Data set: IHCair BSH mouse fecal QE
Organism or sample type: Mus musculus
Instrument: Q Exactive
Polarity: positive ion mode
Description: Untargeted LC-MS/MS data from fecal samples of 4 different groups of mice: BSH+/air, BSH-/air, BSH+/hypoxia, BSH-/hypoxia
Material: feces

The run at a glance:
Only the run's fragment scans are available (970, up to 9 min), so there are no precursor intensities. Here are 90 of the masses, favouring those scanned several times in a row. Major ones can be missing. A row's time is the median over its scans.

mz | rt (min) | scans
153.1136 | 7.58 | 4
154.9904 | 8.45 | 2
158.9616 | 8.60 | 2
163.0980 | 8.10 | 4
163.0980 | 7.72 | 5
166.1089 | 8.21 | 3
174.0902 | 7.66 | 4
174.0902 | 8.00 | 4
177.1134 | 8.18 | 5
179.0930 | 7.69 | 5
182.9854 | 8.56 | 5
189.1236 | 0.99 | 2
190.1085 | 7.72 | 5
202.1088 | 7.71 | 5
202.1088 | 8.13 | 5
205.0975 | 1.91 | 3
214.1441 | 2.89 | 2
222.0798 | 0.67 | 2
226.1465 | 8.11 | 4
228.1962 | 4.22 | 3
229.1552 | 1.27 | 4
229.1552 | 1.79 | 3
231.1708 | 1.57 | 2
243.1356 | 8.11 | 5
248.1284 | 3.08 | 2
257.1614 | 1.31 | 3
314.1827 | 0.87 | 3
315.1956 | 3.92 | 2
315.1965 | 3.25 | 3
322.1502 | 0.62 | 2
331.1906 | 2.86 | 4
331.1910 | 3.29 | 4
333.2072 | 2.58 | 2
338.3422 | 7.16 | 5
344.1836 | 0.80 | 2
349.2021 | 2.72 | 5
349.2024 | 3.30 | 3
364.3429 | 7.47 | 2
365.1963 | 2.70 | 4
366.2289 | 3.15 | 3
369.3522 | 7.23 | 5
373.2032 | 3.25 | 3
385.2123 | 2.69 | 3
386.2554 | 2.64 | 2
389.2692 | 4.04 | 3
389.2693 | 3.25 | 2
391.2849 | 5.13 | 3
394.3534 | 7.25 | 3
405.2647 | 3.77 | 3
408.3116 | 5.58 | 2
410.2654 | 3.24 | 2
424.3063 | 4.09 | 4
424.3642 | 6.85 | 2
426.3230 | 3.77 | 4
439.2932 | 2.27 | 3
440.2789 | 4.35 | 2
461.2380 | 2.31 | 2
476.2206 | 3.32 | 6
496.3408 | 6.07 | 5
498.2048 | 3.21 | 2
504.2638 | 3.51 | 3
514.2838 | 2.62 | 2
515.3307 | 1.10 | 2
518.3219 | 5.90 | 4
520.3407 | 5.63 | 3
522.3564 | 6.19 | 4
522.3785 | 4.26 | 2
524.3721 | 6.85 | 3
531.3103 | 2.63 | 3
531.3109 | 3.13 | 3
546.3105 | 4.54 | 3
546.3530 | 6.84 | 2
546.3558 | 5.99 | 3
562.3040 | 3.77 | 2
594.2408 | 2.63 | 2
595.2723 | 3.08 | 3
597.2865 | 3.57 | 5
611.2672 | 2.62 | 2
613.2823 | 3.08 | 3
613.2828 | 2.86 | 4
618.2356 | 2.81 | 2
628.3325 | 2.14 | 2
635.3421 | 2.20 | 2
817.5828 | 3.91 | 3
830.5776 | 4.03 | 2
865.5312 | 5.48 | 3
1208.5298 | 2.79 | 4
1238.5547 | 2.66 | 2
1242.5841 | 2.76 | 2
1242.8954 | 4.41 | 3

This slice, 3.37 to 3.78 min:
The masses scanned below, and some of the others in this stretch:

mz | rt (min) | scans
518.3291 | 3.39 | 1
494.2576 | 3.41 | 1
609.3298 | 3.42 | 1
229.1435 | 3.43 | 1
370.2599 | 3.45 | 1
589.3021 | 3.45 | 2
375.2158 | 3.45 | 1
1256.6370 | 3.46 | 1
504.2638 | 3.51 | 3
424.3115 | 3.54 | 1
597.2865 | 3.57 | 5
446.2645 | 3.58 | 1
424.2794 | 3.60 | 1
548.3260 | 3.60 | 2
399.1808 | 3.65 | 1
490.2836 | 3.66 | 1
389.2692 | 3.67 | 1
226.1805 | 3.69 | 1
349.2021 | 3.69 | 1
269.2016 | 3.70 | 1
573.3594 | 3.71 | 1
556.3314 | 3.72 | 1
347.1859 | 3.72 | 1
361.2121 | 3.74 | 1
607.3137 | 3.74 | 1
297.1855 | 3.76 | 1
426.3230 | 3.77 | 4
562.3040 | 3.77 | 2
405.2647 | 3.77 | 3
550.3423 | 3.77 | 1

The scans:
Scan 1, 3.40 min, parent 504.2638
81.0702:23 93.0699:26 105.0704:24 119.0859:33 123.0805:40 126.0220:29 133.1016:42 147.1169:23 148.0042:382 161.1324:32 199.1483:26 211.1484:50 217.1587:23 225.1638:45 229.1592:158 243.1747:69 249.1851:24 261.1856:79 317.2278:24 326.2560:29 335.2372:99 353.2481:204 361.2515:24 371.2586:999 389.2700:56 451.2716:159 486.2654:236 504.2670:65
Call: Composition C24H42NO8S+; not identified further.

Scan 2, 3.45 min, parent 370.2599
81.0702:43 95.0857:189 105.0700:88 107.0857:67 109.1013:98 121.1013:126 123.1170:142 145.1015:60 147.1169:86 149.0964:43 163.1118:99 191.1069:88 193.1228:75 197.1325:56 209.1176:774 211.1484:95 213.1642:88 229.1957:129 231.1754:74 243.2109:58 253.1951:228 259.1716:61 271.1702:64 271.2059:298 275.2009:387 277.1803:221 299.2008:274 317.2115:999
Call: C20H36NO5+; most likely C20H32O5 as [M+NH4]+. No structure assigned.
Peaks:
317.2115 = C20H29O3+ (2 H2O + NH3 lost)
299.2008 = C20H27O2+
277.1803 = C17H25O3+
275.2009 = C18H27O2+
271.2059 = C19H27O+
271.1702 = C18H23O2+
253.1951 = C19H25+
243.2109 = C18H27+
229.1957 = C17H25+
209.1176 = C12H17O3+ (C8H19NO2 lost)
197.1325 = C15H17+
193.1228 = C12H17O2+ (C8H19NO3 lost)
191.1069 = C12H15O2+
163.1118 = C11H15O+
149.0964 = C10H13O+
147.1169 = C11H15+
145.1015 = C11H13+
123.1170 = C9H15+
121.1013 = C9H13+
109.1013 = C8H13+
107.0857 = C8H11+
105.0700 = C8H9+
95.0857 = C7H11+
81.0702 = C6H9+

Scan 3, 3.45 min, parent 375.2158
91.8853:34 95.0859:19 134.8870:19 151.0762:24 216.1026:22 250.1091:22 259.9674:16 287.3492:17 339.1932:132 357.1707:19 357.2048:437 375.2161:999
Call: Comes out with scan 2, and together they fit one molecule, C20H32O5, as [M+NH4]+ there and [M+Na]+ here. The ion is then C20H32NaO5+.
Peaks:
375.2161 = C20H32NaO5+ precursor
357.2048 = C20H30NaO4+ (H2O lost)
151.0762 = C9H11O2+
95.0859 = C7H11+
Candidates for C20H32O5 [M+Na]+, with the chance of each:
PGI2, CCCCCC(O)C=CC1C(O)CC2OC(=CCCCC(=O)O)CC21: 0.13
PGD2 (LMFA03010004), CCCCCC(O)C=CC1C(=O)CC(O)C1CC=CCCCC(=O)O: 0.08
something else: 0.79

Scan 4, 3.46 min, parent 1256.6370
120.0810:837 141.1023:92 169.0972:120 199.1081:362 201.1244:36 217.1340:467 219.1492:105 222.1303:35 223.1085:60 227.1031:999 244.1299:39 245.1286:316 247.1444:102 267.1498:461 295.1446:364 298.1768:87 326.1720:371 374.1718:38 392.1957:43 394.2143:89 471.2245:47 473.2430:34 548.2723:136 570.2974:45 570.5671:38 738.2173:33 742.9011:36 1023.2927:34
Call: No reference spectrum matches. Formula: undetermined. Fragments with one fitting formula: 169.0972 C8H13N2O2+, 141.1023 C7H13N2O+, 120.0810 C8H10N+. Possible markers: 120.0810 (phenylalanine immonium).

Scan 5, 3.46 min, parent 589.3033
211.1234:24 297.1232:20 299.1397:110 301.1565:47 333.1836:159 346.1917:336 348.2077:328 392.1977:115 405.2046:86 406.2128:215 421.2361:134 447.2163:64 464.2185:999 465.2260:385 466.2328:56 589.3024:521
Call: C33H41N4O6+; most likely C33H40N4O6 as [M+H]+. No structure assigned.
Peaks:
589.3024 = C33H41N4O6+ precursor
466.2328 = C26H32N3O5+ (C7H9NO lost)
464.2185 = C26H30N3O5+ (C7H11NO lost)
447.2163 = C28H31O5+ (C5H10N4O lost)
406.2128 = C24H28N3O3+ (C9H13NO3 lost)
392.1977 = C23H26N3O3+ (C10H15NO3 lost)
348.2077 = C22H26N3O+
346.1917 = C22H24N3O+
333.1836 = C21H23N3O+•
299.1397 = C17H19N2O3+
Candidates for C33H40N4O6 [M+H]+, with the chance of each:
CC=C1C(=CC2=NC(=Cc3[nH]c(CC4NC(=O)C(CC)=C4C)c(C)c3CCC(=O)O)C(CCC(=O)O)=C2C)NC(=O)C1C (in silico): 0.10
something else: 0.90

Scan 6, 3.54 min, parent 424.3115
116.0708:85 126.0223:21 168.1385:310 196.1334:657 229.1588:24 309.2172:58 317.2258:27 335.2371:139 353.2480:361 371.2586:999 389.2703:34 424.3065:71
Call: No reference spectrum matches. Formula: undetermined. Fragments with one fitting formula: 168.1385 C10H18NO+, 116.0708 C5H10NO2+.

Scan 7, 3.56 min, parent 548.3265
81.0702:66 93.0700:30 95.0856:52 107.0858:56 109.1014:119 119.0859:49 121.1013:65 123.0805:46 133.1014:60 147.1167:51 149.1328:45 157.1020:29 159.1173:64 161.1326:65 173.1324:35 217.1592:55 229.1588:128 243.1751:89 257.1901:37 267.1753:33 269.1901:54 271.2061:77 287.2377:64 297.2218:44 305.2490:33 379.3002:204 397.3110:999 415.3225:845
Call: C27H50NO8S+; most likely C27H46O8S as [M+NH4]+. No structure assigned.

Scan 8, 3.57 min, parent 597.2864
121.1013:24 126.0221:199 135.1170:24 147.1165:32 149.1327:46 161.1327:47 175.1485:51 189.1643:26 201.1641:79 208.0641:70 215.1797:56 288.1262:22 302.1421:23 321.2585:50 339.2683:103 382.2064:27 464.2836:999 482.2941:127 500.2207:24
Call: Composition C26H49N2O9S2+; not identified further.

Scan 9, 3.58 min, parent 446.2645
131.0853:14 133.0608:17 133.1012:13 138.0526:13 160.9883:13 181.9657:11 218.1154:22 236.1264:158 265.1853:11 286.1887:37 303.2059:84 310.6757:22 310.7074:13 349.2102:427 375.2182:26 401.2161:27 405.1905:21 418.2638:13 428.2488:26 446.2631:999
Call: C22H37N3NaO5+; most likely C22H37N3O5 as [M+Na]+. No structure assigned.
Peaks:
446.2631 = C22H37N3NaO5+ precursor
349.2102 = C17H30N2NaO4+ (C5H7NO lost)
286.1887 = C15H25N3NaO+ (C7H12O4 lost)
236.1264 = C11H19NNaO3+
218.1154 = C11H17NNaO2+

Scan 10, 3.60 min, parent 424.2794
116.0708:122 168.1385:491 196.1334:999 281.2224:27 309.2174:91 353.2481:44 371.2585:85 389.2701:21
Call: Best ion formula, uncertain: C22H38N3O5+.
Peaks:
309.2174 = C17H29N2O3+ (C5H9NO2 lost)
196.1334 = C11H18NO2+
168.1385 = C10H18NO+
116.0708 = C5H10NO2+

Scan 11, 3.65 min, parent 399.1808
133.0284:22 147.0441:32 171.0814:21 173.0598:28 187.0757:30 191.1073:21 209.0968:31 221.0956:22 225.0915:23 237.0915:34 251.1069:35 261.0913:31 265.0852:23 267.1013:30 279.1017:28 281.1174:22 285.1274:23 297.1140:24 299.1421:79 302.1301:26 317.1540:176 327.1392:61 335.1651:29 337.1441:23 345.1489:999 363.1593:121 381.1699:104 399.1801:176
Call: Composition C23H27O6+; not identified further.
Peaks:
399.1801 = C23H27O6+ precursor
381.1699 = C23H25O5+ (H2O lost)
363.1593 = C23H23O4+ (2 H2O lost)
345.1489 = C23H21O3+ (3 H2O lost)
327.1392 = C23H19O2+
317.1540 = C22H21O2+
299.1421 = C22H19O+

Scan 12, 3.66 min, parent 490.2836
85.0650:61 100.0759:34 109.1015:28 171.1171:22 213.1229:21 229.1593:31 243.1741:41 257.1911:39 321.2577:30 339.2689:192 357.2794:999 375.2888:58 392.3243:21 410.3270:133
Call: Best ion formula, uncertain: C24H44NO7S+.

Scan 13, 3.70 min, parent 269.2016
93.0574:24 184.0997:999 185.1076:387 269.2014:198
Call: Neutral formula C18H24N2 ([M+H]+); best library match 6PPD, SMILES CC(C)CC(C)Nc1ccc(Nc2ccccc2)cc1.
Peaks:
269.2014 = C18H25N2+ precursor
185.1076 = C12H13N2+ (C6H12 lost)
184.0997 = C12H12N2+•

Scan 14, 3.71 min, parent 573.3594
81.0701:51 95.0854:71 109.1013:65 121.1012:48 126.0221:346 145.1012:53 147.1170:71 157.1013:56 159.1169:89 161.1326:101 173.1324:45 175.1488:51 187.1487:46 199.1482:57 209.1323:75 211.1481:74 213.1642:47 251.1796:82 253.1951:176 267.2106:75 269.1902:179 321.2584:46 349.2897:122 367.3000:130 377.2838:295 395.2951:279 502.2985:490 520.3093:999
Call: C29H53N2O7S+; most likely C29H49NO7S as [M+NH4]+. No structure assigned.
Peaks:
520.3093 = C29H46NO5S+ (2 H2O + NH3 lost)
502.2985 = C29H44NO4S+
367.3000 = C26H39O+
321.2584 = C16H37N2O2S+
269.1902 = C19H25O+
267.2106 = C20H27+
253.1951 = C19H25+
213.1642 = C16H21+
211.1481 = C16H19+
199.1482 = C15H19+
187.1487 = C14H19+
175.1488 = C13H19+
173.1324 = C13H17+
161.1326 = C12H17+
159.1169 = C12H15+
157.1013 = C12H13+
147.1170 = C11H15+
145.1012 = C11H13+
126.0221 = C2H8NO3S+
121.1012 = C9H13+
109.1013 = C8H13+
95.0854 = C7H11+
81.0701 = C6H9+

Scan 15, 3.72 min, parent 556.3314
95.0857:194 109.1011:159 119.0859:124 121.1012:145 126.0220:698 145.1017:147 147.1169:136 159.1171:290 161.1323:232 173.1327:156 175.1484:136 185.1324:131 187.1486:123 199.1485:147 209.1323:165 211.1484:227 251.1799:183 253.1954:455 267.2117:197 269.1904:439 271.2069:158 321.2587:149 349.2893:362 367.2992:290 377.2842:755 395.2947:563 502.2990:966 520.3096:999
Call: Appears at about the same time as scan 14, and the two masses fit one molecule, C29H49NO7S, as [M+NH4]+ there and [M+H]+ here. So this ion is probably C29H50NO7S+.
Peaks:
520.3096 = C29H46NO5S+ (2 H2O lost)
502.2990 = C29H44NO4S+ (3 H2O lost)
395.2947 = C27H39O2+
377.2842 = C27H37O+
367.2992 = C26H39O+
349.2893 = C26H37+
271.2069 = C19H27O+
269.1904 = C19H25O+
267.2117 = C20H27+
253.1954 = C19H25+
251.1799 = C19H23+
211.1484 = C16H19+
209.1323 = C16H17+
199.1485 = C15H19+
187.1486 = C14H19+
185.1324 = C14H17+
175.1484 = C13H19+
173.1327 = C13H17+
161.1323 = C12H17+
159.1171 = C12H15+
147.1169 = C11H15+
145.1017 = C11H13+
126.0220 = C2H8NO3S+
121.1012 = C9H13+
119.0859 = C9H11+
109.1011 = C8H13+
95.0857 = C7H11+

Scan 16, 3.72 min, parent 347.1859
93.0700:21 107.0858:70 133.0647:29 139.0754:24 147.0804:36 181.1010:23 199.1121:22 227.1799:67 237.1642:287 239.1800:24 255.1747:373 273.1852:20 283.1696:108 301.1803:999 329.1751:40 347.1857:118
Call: C20H27O5+; most likely C20H26O5 as [M+H]+. No structure assigned.
Peaks:
347.1857 = C20H27O5+ precursor
301.1803 = C19H25O3+ (CH2O2 lost)
283.1696 = C19H23O2+ (CH2O2 + H2O lost)
255.1747 = C18H23O+ (C2H4O4 lost)
237.1642 = C18H21+ (C2H6O5 lost)
227.1799 = C17H23+ (C3H4O5 lost)
107.0858 = C8H11+

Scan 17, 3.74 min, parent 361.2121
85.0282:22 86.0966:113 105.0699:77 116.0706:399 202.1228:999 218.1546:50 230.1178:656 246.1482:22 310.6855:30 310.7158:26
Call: C20H29N2O4+; most likely C20H28N2O4 as [M+H]+. No structure assigned.
Peaks:
230.1178 = C14H16NO2+ (C6H13NO2 lost)
218.1546 = C14H20NO+ (C6H9NO3 lost)
202.1228 = C13H16NO+ (C7H13NO3 lost)
116.0706 = C5H10NO2+
105.0699 = C8H9+
86.0966 = C5H12N+

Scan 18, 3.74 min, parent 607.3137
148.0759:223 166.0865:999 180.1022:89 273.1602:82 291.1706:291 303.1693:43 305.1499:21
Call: Composition C33H43N4O7+; not identified further. Likely class: Tetrapyrroles and derivatives.
Peaks:
291.1706 = C16H23N2O3+
273.1602 = C16H21N2O2+
180.1022 = C10H14NO2+
166.0865 = C9H12NO2+
148.0759 = C9H10NO+

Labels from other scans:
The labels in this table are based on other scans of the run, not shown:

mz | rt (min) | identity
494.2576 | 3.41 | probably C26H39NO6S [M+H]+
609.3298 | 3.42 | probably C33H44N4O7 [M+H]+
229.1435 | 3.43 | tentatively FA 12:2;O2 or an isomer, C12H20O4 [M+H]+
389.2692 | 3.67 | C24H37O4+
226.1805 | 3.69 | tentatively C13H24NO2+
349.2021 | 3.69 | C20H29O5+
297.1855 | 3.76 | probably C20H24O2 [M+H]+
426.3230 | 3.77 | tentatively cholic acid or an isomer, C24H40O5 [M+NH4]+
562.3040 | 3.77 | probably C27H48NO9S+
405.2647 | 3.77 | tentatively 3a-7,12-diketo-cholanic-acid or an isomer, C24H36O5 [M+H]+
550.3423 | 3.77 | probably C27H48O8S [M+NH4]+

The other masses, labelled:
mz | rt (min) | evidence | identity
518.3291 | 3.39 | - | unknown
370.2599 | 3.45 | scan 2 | probably C20H32O5 [M+NH4]+
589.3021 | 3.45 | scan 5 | probably C33H40N4O6 [M+H]+
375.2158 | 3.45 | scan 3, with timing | probably [M+Na]+ of the molecule that gives 370.2599 (C20H32O5)
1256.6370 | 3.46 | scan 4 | unknown
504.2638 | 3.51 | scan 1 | probably C24H42NO8S+
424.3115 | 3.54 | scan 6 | unknown
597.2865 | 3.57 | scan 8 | probably C26H49N2O9S2+
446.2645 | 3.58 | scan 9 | probably C22H37N3O5 [M+Na]+
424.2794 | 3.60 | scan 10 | tentatively C22H38N3O5+
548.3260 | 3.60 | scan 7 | probably C27H46O8S [M+NH4]+
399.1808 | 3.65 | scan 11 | C23H27O6+
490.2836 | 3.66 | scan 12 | tentatively C24H44NO7S+
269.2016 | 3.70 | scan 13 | putatively 6PPD, C18H24N2 [M+H]+, usually a lab contaminant
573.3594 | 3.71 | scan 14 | probably C29H49NO7S [M+NH4]+
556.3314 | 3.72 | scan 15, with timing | probably [M+H]+ of the molecule that gives 573.3594 (C29H49NO7S)
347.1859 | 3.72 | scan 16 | probably C20H26O5 [M+H]+
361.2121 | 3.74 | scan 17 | probably C20H28N2O4 [M+H]+
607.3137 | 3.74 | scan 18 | C33H43N4O7+

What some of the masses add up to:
- At 3.45 min, 2 masses probably come from one molecule, C20H32O5: 370.2599 [M+NH4]+ and 375.2158 [M+Na]+.
- At 3.71 min, 2 masses probably come from one molecule, C29H49NO7S: 573.3594 [M+NH4]+ and 556.3314 [M+H]+.